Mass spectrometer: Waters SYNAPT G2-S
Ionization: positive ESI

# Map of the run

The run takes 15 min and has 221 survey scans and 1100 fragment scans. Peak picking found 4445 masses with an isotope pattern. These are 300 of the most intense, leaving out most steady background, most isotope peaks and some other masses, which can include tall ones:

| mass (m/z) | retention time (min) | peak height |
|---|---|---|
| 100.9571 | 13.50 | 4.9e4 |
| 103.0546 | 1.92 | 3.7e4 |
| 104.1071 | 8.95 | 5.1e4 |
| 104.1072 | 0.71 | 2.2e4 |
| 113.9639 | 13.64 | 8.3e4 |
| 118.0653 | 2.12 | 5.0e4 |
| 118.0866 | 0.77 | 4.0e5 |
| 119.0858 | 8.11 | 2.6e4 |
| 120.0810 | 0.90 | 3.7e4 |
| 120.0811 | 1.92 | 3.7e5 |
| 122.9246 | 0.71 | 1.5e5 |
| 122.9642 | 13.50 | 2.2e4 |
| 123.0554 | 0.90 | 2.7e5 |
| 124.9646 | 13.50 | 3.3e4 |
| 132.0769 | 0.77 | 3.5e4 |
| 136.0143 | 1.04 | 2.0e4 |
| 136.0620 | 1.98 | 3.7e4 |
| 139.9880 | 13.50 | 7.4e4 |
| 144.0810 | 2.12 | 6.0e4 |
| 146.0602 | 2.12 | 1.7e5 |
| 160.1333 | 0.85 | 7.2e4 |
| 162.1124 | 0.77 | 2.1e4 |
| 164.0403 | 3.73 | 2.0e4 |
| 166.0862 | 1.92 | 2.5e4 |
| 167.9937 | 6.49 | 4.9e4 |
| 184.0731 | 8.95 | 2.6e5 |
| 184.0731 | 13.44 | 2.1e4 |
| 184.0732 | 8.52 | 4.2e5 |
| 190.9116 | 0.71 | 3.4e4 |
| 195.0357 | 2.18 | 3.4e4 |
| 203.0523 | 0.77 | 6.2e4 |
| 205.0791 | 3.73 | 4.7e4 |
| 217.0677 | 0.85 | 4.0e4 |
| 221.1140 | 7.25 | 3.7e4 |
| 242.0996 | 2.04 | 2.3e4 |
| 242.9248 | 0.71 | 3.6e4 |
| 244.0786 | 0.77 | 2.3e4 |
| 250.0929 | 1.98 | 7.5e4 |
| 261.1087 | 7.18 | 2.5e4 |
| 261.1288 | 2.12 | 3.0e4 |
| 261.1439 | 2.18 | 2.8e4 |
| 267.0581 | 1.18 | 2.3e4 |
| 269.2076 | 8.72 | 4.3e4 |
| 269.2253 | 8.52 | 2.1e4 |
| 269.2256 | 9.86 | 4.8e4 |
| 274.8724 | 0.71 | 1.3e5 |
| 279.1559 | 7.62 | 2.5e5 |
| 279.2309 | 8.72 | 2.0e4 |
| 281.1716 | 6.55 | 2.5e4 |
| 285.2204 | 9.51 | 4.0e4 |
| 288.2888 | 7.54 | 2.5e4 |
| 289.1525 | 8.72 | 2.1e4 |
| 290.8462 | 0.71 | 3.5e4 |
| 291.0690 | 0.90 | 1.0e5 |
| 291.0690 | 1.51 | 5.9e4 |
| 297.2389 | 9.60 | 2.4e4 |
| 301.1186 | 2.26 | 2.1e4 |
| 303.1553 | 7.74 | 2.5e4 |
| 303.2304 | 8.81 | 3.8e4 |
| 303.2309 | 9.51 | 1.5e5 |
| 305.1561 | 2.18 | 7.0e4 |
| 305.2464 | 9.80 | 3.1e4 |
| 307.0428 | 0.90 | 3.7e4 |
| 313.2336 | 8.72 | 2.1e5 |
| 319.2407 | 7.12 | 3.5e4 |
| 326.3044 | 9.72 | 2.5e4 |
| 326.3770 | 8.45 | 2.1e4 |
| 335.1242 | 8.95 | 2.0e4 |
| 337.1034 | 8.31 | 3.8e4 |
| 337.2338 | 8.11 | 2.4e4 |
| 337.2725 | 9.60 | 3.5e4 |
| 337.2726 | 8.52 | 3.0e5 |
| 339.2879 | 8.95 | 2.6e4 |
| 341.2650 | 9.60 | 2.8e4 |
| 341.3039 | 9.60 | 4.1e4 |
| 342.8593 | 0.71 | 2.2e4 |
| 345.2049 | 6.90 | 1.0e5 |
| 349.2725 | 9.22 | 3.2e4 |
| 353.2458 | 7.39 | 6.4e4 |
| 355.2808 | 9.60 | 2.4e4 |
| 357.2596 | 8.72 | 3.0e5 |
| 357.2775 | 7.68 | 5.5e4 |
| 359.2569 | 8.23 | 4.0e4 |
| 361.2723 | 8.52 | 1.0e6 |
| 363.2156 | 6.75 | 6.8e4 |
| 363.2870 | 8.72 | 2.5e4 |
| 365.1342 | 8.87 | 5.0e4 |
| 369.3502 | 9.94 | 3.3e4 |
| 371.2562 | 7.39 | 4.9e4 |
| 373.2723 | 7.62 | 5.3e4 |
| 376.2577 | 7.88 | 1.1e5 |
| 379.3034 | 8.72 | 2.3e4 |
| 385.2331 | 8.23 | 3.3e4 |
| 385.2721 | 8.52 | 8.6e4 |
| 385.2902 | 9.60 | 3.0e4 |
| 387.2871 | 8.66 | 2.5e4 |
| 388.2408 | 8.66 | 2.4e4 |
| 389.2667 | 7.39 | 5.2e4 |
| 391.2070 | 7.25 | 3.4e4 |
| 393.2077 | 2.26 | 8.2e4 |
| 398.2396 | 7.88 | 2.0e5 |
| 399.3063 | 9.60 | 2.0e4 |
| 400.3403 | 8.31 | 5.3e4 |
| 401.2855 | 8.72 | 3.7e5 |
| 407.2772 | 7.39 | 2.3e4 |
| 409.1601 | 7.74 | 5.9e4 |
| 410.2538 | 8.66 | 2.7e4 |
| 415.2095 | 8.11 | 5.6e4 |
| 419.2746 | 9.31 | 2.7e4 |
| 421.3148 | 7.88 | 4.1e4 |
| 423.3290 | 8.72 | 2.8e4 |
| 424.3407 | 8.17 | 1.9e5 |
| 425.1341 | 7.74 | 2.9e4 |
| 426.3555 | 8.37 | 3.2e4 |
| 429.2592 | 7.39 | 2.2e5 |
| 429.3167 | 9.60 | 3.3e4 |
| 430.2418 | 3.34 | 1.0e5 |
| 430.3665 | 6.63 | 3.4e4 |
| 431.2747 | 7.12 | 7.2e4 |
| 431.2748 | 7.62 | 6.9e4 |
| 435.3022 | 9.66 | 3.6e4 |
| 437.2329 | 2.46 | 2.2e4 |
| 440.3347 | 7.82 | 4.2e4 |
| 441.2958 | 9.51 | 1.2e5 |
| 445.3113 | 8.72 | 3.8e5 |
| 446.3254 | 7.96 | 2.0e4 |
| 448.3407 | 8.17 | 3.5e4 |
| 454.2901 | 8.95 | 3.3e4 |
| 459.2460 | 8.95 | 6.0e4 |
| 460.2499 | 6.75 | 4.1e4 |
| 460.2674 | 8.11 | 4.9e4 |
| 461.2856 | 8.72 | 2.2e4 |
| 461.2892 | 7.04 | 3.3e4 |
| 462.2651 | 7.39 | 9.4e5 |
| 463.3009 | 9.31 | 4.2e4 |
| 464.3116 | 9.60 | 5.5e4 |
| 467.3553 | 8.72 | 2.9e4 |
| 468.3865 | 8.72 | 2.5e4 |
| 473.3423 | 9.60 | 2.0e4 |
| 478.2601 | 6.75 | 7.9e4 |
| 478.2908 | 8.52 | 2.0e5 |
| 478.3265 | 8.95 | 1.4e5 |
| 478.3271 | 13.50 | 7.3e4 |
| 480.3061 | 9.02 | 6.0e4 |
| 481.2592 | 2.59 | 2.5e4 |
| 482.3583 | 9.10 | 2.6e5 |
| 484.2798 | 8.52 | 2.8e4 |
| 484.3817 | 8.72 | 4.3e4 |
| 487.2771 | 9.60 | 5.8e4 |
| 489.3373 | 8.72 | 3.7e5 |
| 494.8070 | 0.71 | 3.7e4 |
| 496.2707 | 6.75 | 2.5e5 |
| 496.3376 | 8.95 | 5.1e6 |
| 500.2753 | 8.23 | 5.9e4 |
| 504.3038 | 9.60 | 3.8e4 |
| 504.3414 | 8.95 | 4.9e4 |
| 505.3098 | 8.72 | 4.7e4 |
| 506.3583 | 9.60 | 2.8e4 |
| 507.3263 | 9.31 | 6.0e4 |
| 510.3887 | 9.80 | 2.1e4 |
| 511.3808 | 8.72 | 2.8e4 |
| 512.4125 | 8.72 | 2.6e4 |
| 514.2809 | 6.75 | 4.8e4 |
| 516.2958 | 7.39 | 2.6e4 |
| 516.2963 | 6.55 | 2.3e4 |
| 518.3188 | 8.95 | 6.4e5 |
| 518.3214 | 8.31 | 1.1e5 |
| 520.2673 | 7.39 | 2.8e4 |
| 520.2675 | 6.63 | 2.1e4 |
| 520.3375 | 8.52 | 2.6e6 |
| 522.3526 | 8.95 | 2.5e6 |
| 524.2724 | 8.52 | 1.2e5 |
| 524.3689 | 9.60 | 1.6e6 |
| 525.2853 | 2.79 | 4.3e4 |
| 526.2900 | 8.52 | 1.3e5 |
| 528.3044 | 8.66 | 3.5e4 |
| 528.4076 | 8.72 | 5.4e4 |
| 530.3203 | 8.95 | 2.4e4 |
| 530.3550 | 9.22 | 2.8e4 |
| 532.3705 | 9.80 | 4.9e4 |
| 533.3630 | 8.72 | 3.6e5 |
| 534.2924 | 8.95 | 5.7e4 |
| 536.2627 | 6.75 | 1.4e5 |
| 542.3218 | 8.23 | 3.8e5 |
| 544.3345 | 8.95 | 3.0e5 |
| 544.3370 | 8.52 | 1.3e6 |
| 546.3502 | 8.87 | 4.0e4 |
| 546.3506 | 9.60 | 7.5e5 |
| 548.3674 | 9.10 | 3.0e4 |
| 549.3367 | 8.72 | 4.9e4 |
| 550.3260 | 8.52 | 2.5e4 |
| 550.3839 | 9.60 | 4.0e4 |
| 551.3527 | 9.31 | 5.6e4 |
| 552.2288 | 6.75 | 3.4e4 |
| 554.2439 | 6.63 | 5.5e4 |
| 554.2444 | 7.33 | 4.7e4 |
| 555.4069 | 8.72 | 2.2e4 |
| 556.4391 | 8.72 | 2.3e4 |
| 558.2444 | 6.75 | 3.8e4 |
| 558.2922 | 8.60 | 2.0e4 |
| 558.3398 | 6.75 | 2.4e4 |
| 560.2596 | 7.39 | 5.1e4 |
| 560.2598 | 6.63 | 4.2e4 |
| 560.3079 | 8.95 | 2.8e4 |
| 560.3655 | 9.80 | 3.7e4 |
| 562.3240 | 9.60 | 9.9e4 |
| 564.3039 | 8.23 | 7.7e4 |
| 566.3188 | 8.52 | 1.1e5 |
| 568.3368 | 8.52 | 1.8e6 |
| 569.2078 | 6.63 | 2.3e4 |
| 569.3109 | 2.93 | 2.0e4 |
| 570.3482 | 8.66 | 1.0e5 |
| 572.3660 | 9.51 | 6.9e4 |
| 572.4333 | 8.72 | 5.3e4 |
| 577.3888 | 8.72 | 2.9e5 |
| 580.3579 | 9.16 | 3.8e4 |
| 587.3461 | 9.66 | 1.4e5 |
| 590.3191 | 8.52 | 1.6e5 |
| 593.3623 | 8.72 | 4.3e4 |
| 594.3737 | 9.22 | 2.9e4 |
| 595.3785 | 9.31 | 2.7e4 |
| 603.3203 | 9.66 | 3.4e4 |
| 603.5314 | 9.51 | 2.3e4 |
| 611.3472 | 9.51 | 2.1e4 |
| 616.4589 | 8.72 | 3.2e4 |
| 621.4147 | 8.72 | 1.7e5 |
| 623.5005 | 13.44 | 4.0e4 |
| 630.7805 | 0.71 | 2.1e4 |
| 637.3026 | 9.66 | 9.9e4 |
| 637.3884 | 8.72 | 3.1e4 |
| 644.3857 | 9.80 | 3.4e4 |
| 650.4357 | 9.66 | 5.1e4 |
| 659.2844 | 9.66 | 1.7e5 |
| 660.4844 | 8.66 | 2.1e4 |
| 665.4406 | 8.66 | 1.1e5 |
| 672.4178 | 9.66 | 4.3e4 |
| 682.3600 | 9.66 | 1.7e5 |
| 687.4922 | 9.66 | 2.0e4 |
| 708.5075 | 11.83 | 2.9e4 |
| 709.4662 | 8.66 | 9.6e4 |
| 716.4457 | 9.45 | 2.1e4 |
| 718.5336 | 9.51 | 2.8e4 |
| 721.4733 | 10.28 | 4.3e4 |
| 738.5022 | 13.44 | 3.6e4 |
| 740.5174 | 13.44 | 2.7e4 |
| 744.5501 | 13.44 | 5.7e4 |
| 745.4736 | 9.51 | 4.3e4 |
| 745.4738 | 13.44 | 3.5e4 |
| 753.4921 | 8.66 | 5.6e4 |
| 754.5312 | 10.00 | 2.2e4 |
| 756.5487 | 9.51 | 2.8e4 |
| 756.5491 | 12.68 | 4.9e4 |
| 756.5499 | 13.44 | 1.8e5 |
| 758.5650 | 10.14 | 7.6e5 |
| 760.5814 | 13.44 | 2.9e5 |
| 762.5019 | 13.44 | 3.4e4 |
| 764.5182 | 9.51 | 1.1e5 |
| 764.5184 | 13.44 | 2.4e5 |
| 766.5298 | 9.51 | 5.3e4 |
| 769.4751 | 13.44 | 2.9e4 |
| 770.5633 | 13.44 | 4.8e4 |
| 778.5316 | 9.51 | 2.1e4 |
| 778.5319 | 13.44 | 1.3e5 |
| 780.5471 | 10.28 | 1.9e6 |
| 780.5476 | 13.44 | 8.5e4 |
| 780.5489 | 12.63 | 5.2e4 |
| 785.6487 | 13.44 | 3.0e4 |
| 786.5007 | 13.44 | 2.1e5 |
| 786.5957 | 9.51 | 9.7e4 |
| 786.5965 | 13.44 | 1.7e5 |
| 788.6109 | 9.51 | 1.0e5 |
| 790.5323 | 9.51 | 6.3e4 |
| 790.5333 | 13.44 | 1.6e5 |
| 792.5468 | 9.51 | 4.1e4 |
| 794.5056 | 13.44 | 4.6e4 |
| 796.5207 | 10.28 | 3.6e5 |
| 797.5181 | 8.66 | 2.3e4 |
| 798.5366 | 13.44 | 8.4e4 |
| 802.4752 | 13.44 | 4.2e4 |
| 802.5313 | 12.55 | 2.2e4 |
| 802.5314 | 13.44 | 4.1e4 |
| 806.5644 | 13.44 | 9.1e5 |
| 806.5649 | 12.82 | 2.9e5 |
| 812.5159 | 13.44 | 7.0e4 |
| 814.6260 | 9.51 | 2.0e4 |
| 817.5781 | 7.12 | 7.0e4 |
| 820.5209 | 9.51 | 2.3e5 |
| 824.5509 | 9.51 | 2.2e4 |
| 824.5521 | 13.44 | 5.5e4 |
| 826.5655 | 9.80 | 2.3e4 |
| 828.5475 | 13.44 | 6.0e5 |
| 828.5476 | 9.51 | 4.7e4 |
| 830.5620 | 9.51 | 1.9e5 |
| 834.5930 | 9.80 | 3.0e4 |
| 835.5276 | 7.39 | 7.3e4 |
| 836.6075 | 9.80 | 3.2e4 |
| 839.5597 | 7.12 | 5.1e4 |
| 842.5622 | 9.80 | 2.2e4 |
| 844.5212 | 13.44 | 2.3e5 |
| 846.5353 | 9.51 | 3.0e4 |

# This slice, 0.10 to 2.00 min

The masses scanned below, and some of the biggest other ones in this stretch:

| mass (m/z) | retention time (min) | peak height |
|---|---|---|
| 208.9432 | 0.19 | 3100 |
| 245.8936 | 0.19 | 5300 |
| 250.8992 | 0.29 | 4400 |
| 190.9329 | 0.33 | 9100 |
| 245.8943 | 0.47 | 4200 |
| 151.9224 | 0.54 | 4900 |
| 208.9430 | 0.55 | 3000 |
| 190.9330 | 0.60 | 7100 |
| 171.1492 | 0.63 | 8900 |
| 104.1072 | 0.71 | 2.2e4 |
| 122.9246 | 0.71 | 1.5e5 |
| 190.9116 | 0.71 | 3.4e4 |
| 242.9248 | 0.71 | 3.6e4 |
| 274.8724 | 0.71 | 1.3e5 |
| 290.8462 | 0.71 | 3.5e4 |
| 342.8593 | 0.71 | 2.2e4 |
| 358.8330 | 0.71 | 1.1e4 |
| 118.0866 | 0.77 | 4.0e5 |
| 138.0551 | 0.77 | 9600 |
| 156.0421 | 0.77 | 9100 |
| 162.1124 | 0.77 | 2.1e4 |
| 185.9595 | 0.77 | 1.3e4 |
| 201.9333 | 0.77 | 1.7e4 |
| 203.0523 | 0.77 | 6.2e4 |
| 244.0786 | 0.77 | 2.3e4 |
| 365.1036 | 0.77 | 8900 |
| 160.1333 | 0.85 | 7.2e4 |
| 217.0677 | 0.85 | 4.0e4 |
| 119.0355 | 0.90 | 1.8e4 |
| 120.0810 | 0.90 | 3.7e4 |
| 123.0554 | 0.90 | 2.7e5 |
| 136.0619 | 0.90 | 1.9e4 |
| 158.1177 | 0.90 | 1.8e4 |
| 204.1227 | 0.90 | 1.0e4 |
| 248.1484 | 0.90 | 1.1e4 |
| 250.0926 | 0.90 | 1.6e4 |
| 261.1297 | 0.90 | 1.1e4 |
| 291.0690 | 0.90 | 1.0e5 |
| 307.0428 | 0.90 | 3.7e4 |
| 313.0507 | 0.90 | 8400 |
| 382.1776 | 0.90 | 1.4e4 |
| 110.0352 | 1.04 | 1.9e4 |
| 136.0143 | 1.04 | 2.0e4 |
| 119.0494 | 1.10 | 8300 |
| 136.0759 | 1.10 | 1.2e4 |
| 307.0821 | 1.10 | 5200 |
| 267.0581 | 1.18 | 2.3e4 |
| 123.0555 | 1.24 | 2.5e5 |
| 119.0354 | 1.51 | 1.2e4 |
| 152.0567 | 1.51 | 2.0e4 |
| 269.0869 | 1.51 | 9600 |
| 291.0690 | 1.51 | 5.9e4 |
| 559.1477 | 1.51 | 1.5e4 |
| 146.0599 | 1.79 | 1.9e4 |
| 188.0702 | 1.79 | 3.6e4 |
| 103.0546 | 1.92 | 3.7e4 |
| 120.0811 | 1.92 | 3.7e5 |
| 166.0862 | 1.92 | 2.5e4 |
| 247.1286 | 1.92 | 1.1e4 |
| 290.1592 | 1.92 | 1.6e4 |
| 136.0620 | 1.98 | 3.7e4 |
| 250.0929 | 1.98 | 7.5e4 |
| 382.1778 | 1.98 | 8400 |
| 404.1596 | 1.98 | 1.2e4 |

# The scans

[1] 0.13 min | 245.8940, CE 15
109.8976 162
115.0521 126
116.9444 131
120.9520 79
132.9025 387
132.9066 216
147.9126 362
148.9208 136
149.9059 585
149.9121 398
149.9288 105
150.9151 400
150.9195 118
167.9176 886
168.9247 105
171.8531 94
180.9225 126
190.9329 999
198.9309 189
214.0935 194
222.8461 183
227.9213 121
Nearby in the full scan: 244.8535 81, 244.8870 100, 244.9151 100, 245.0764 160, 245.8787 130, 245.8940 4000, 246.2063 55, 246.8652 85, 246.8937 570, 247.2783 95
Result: Reads as inorganic or metal-containing ion. A better scan would help confirm this. Confidence 0.78.

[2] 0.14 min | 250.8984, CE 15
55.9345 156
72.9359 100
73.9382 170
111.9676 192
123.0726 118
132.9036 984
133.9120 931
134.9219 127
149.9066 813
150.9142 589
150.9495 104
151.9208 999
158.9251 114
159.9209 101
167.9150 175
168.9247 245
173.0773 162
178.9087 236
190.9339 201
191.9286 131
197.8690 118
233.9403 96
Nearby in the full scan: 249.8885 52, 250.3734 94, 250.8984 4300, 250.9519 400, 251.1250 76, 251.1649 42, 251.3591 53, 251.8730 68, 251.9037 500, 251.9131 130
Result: Reads as inorganic or metal-containing ion. A better scan would help confirm this. Confidence 0.78.

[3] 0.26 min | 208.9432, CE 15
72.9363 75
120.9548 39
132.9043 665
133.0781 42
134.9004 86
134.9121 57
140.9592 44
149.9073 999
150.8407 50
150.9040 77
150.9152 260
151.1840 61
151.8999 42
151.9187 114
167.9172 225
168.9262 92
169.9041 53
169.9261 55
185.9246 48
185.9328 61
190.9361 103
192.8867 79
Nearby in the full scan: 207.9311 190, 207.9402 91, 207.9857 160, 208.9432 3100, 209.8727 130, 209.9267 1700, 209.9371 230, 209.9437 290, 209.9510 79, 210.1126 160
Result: Reads as inorganic or metal-containing ion. Confidence 0.80.

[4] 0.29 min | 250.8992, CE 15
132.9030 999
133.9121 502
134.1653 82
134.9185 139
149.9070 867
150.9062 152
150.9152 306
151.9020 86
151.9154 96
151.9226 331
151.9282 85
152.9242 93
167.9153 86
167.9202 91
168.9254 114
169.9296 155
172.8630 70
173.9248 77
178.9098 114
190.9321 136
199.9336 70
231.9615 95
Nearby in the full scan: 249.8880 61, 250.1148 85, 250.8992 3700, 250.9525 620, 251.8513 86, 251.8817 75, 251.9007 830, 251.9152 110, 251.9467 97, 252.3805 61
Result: Reads as inorganic or metal-containing ion. A better scan would help confirm this. Confidence 0.78.

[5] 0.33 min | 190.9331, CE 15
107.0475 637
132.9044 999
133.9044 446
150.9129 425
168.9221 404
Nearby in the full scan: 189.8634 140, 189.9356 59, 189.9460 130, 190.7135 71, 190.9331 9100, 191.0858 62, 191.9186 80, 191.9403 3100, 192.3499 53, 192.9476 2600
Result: Reads as inorganic or metal-containing ion. A better scan would help confirm this. Confidence 0.78.

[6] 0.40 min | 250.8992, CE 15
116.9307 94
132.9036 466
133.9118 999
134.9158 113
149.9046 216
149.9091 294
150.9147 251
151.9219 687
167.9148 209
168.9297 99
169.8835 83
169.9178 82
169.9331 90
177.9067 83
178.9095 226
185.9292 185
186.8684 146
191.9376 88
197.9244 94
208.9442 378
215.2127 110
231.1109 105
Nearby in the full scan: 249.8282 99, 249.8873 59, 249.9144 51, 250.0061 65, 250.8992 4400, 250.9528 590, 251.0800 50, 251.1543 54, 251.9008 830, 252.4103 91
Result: Reads as inorganic or metal-containing ion. A better scan would help confirm this. Confidence 0.78.

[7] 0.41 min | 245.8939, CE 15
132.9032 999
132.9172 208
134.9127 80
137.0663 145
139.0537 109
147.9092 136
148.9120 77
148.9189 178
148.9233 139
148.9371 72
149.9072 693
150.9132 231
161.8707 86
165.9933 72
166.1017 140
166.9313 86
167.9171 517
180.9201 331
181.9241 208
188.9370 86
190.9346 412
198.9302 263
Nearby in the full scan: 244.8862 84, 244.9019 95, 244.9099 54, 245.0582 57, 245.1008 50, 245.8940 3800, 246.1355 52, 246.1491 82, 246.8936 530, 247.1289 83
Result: Reads as inorganic or metal-containing ion. A better scan would help confirm this. Confidence 0.78.

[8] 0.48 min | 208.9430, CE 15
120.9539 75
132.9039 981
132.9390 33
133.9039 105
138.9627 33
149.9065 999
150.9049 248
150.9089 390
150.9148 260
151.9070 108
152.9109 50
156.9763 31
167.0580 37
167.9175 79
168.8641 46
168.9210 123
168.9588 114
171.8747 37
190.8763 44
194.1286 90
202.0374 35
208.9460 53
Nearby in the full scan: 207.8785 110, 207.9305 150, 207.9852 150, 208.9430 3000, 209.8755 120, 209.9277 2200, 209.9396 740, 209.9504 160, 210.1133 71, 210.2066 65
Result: Reads as inorganic or metal-containing ion. Confidence 0.80.

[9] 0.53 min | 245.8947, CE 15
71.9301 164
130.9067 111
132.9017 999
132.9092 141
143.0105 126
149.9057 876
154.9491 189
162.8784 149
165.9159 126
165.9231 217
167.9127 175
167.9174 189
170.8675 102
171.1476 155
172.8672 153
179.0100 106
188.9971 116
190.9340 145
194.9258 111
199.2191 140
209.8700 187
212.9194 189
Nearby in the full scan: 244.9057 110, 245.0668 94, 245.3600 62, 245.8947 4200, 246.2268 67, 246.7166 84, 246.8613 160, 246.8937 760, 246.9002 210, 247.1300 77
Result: Reads as inorganic or metal-containing ion. A better scan would help confirm this. Confidence 0.78.

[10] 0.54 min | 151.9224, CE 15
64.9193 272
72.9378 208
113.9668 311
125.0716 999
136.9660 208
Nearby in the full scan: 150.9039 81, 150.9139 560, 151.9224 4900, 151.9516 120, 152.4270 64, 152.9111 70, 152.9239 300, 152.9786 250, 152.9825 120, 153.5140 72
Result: Reads as inorganic or metal-containing ion. A better scan would help confirm this. Confidence 0.78.

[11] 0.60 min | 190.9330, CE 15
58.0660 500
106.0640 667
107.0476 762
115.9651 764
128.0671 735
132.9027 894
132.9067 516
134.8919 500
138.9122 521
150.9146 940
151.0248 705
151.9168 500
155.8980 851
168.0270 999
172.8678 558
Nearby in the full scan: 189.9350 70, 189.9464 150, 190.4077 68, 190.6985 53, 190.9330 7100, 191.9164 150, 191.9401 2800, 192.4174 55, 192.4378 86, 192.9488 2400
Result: Reads as inorganic or metal-containing ion. A better scan would help confirm this. Confidence 0.78.

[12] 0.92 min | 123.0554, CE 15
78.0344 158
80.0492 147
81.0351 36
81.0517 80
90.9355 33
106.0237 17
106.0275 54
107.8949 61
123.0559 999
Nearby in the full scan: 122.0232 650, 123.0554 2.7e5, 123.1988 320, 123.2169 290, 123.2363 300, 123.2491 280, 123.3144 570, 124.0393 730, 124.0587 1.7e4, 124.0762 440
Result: [M+H]+ of C6H6N2O, probably Nicotinamide, NC(=O)c1cccnc1. Confidence 0.87. Class: Pyridines and derivatives. A better scan would help confirm this.
Fragment ions: 78.0344 = C5H4N+ (CH3NO lost); 80.0492 = C5H6N+ (HNCO lost); 123.0559 = precursor
Possible structures for C6H6N2O [M+H]+ (probability): 0.87 Nicotinamide, NC(=O)c1cccnc1; 0.13 none of these

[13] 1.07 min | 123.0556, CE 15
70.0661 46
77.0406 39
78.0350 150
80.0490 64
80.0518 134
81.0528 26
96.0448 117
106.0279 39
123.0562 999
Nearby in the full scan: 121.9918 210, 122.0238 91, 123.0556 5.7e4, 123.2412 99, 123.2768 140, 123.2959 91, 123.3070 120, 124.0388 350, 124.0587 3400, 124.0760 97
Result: Mass differences fit HCN to 96.0448, CH3NO to 78.0350.

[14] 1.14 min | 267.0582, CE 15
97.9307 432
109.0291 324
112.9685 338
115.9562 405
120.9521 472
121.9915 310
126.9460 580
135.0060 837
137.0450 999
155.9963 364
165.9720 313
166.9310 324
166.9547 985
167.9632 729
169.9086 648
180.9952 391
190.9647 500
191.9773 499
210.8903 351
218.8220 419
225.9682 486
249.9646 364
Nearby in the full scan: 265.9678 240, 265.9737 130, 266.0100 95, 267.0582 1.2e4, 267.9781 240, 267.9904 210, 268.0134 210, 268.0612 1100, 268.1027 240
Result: Unknown.

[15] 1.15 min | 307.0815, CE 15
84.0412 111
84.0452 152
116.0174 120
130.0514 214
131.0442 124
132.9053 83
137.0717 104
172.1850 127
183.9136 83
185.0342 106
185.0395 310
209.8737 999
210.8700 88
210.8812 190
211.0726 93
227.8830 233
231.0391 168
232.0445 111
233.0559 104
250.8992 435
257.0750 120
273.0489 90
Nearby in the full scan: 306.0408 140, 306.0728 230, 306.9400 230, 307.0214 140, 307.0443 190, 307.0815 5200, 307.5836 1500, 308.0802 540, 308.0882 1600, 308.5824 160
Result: Reads as multiply charged ion. This ion alone may not settle the call. Confidence 0.90.

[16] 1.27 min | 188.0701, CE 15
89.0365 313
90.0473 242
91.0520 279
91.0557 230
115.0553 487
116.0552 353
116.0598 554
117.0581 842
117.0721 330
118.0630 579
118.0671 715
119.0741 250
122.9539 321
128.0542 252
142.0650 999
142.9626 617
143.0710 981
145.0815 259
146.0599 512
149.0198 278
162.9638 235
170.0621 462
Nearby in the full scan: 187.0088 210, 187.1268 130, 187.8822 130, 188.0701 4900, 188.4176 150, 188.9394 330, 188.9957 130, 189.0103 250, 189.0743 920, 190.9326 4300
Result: Ion formula C11H10NO2+; adduct and structure open. Much of the strong signal is not assigned to this ion.

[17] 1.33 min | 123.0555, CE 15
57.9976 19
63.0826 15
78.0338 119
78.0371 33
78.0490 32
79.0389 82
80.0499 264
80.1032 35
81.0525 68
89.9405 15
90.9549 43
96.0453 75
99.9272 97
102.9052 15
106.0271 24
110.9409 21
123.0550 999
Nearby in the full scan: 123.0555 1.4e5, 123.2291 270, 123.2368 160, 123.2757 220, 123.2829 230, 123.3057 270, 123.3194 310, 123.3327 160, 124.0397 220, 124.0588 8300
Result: Mass differences fit HCN to 96.0453, HNCO to 80.0499, CH3NO to 78.0338.

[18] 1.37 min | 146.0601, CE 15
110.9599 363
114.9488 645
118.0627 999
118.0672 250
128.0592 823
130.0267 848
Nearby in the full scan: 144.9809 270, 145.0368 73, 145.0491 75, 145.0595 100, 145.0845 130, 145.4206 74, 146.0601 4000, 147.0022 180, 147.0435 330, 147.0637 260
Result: Appears at about the same time as scan 16, which has this ion among its fragments, so it may be a piece broken off in the ion source. Without that clue: Ion formula C9H8NO+; adduct and structure open. A better scan would help confirm this. Much of the strong signal is not assigned to this ion.

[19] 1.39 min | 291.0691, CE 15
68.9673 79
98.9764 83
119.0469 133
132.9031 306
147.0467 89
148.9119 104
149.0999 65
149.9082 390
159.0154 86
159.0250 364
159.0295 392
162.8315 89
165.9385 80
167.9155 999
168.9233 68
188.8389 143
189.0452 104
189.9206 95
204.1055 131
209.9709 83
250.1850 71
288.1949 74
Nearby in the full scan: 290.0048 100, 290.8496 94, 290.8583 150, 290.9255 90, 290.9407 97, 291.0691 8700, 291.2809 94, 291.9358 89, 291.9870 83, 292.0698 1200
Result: Tentative composition C10H12N4NaO5+. This ion alone may not settle the call. Much of the strong signal is not assigned to this ion.

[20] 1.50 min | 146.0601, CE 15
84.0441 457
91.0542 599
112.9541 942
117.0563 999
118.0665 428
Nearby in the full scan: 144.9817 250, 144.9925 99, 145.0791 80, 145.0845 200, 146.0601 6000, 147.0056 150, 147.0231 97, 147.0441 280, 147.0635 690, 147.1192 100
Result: This mass peaks at the same time as that of scan 16, whose fragments include this mass, so it may be a piece broken off in the ion source. Going by this scan only: Ion formula C9H8NO+; adduct and structure open. A better scan would help confirm this.

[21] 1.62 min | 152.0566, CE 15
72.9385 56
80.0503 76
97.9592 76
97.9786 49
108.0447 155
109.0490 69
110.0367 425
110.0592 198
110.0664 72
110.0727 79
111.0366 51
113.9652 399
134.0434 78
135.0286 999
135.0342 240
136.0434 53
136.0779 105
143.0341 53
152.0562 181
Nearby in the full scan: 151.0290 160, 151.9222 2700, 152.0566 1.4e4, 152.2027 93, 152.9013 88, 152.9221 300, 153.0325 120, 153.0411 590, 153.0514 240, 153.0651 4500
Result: Tentative composition C5H6N5O+.

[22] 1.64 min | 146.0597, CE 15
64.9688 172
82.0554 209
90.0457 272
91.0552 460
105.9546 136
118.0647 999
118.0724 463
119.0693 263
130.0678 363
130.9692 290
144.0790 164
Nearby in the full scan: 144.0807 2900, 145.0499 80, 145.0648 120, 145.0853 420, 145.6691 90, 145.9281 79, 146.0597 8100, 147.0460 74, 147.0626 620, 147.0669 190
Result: This mass peaks at the same time as that of scan 16, which has this ion among its fragments, so it may be a piece broken off in the ion source. Going by this scan only: Ion formula C9H8NO+; adduct and structure open. Much of the strong signal is not assigned to this ion.

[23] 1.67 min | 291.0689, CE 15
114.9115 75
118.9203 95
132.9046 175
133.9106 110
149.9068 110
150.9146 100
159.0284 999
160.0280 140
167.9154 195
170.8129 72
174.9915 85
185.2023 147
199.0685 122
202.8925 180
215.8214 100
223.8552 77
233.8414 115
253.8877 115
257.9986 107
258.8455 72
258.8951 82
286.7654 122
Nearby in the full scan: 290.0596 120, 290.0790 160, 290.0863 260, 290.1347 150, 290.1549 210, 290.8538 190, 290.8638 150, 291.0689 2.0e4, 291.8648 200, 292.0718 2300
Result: Ion formula C10H12N4NaO5+; adduct and structure open. This ion alone may not settle the call. Much of the strong signal is not assigned to this ion.

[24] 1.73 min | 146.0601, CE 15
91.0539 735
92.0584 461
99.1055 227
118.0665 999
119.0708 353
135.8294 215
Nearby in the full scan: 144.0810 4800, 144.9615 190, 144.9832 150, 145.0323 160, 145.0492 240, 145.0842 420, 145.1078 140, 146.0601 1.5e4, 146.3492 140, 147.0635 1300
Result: This mass peaks at the same time as that of scan 16, which has this ion among its fragments, so it may be a piece broken off in the ion source. Going by this scan only: Ion formula C9H8NO+; adduct and structure open. A better scan would help confirm this.

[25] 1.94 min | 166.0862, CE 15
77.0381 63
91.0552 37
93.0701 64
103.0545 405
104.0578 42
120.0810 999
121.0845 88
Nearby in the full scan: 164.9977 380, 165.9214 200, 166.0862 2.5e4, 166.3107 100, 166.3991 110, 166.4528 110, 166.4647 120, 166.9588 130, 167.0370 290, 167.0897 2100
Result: Neutral formula C9H11NO2 ([M+H]+); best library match Phenylalanine, SMILES NC(Cc1ccccc1)C(=O)O. Belongs to Carboxylic acids and derivatives.
Fragment ions: 77.0381 = C6H5+ phenyl; 91.0552 = C7H7+ benzyl/tropylium; 93.0701 = C7H9+ (piece *Cc1ccccc1); 103.0545 = C8H7+ (CH5NO2 lost); 120.0810 = C8H10N+ phenylalanine immonium

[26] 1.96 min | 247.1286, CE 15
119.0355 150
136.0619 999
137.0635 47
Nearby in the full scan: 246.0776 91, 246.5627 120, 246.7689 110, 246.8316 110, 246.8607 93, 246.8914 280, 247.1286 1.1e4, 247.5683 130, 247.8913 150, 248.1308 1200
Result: Unassigned.

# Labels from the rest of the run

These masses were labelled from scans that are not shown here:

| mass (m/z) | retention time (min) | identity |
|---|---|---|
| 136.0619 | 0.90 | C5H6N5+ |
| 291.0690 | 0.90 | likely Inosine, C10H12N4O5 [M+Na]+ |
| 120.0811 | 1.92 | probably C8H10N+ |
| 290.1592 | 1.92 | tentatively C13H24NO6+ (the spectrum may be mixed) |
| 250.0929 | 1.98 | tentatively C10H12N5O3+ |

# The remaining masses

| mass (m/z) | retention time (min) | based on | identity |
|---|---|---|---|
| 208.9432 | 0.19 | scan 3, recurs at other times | probably an inorganic or metal-containing ion (perhaps background, or a peak's tail) |
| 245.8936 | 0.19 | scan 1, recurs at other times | probably an inorganic or metal-containing ion (perhaps background, or a peak's tail) |
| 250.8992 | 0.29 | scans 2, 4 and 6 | probably an inorganic or metal-containing ion |
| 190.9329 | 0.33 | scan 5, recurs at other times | probably an inorganic or metal-containing ion (perhaps background, or a peak's tail) |
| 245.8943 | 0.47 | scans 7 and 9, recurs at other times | probably an inorganic or metal-containing ion (perhaps background, or a peak's tail) |
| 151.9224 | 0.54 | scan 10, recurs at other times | probably an inorganic or metal-containing ion (perhaps background, or a peak's tail) |
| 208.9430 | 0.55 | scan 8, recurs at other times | probably an inorganic or metal-containing ion (perhaps background, or a peak's tail) |
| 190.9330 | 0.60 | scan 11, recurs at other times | probably an inorganic or metal-containing ion (perhaps background, or a peak's tail) |
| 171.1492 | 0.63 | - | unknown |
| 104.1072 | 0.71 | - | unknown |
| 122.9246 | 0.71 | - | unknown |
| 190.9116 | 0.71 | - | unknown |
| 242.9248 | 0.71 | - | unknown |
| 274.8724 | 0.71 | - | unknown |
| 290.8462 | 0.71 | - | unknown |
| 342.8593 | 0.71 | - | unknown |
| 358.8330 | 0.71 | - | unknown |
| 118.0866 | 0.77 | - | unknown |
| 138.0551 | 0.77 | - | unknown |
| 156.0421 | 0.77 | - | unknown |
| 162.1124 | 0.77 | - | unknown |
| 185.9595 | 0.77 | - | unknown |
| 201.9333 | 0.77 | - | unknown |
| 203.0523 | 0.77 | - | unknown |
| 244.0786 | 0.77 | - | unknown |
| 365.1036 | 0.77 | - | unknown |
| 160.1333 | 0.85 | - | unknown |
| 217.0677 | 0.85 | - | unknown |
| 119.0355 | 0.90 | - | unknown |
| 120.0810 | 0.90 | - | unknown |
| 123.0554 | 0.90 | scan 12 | likely Nicotinamide, C6H6N2O [M+H]+ |
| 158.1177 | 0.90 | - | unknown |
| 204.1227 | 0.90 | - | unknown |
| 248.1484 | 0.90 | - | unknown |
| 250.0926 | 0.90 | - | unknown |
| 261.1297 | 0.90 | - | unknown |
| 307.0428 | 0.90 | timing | probably [M+K]+ of the molecule that gives 291.0690 (likely Inosine) |
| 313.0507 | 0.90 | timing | probably [M+2Na-H]+ of the molecule that gives 291.0690 (likely Inosine) |
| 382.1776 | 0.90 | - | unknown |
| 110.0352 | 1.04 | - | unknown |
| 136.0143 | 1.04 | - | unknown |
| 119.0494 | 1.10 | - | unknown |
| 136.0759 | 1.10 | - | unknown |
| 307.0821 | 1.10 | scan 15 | probably a multiply charged ion |
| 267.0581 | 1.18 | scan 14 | unknown |
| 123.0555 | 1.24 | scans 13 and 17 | unknown |
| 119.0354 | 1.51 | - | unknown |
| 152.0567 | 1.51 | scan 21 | tentatively C5H6N5O+ |
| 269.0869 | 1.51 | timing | probably [M+H]+ of the molecule that gives 291.0690 (tentatively C10H12N4O5) |
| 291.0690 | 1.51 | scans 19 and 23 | tentatively C10H12N4NaO5+ (the spectrum may be mixed), which with 269.0869 and 559.1477 fits [M+Na]+ of C10H12N4O5 |
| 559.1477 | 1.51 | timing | probably [2M+Na]+ of the molecule that gives 291.0690 (tentatively C10H12N4O5) |
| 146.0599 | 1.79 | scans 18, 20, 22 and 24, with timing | C9H8NO+, probably an in-source fragment of the molecule that gives 188.0702 (C11H10NO2+) |
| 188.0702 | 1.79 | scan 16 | probably C11H10NO2+ (the spectrum may be mixed) |
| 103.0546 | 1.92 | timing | probably an in-source fragment of the molecule that gives 166.0862 (putatively Phenylalanine) |
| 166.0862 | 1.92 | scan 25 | putatively Phenylalanine, C9H11NO2 [M+H]+ |
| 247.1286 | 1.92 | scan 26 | unknown |
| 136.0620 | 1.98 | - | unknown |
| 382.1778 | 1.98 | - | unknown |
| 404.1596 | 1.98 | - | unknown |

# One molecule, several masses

- At 0.90 min, 3 masses probably come from one molecule, likely Inosine (C10H12N4O5): 291.0690 [M+Na]+, 307.0428 [M+K]+ and 313.0507 [M+2Na-H]+.
- At 1.51 min, 3 masses probably come from one molecule, C10H12N4O5: 291.0690 [M+Na]+, 269.0869 [M+H]+ and 559.1477 [2M+Na]+.
- At 1.92 min, 2 masses probably come from one molecule, putatively Phenylalanine (C9H11NO2): 166.0862 [M+H]+ and 103.0546 fragment.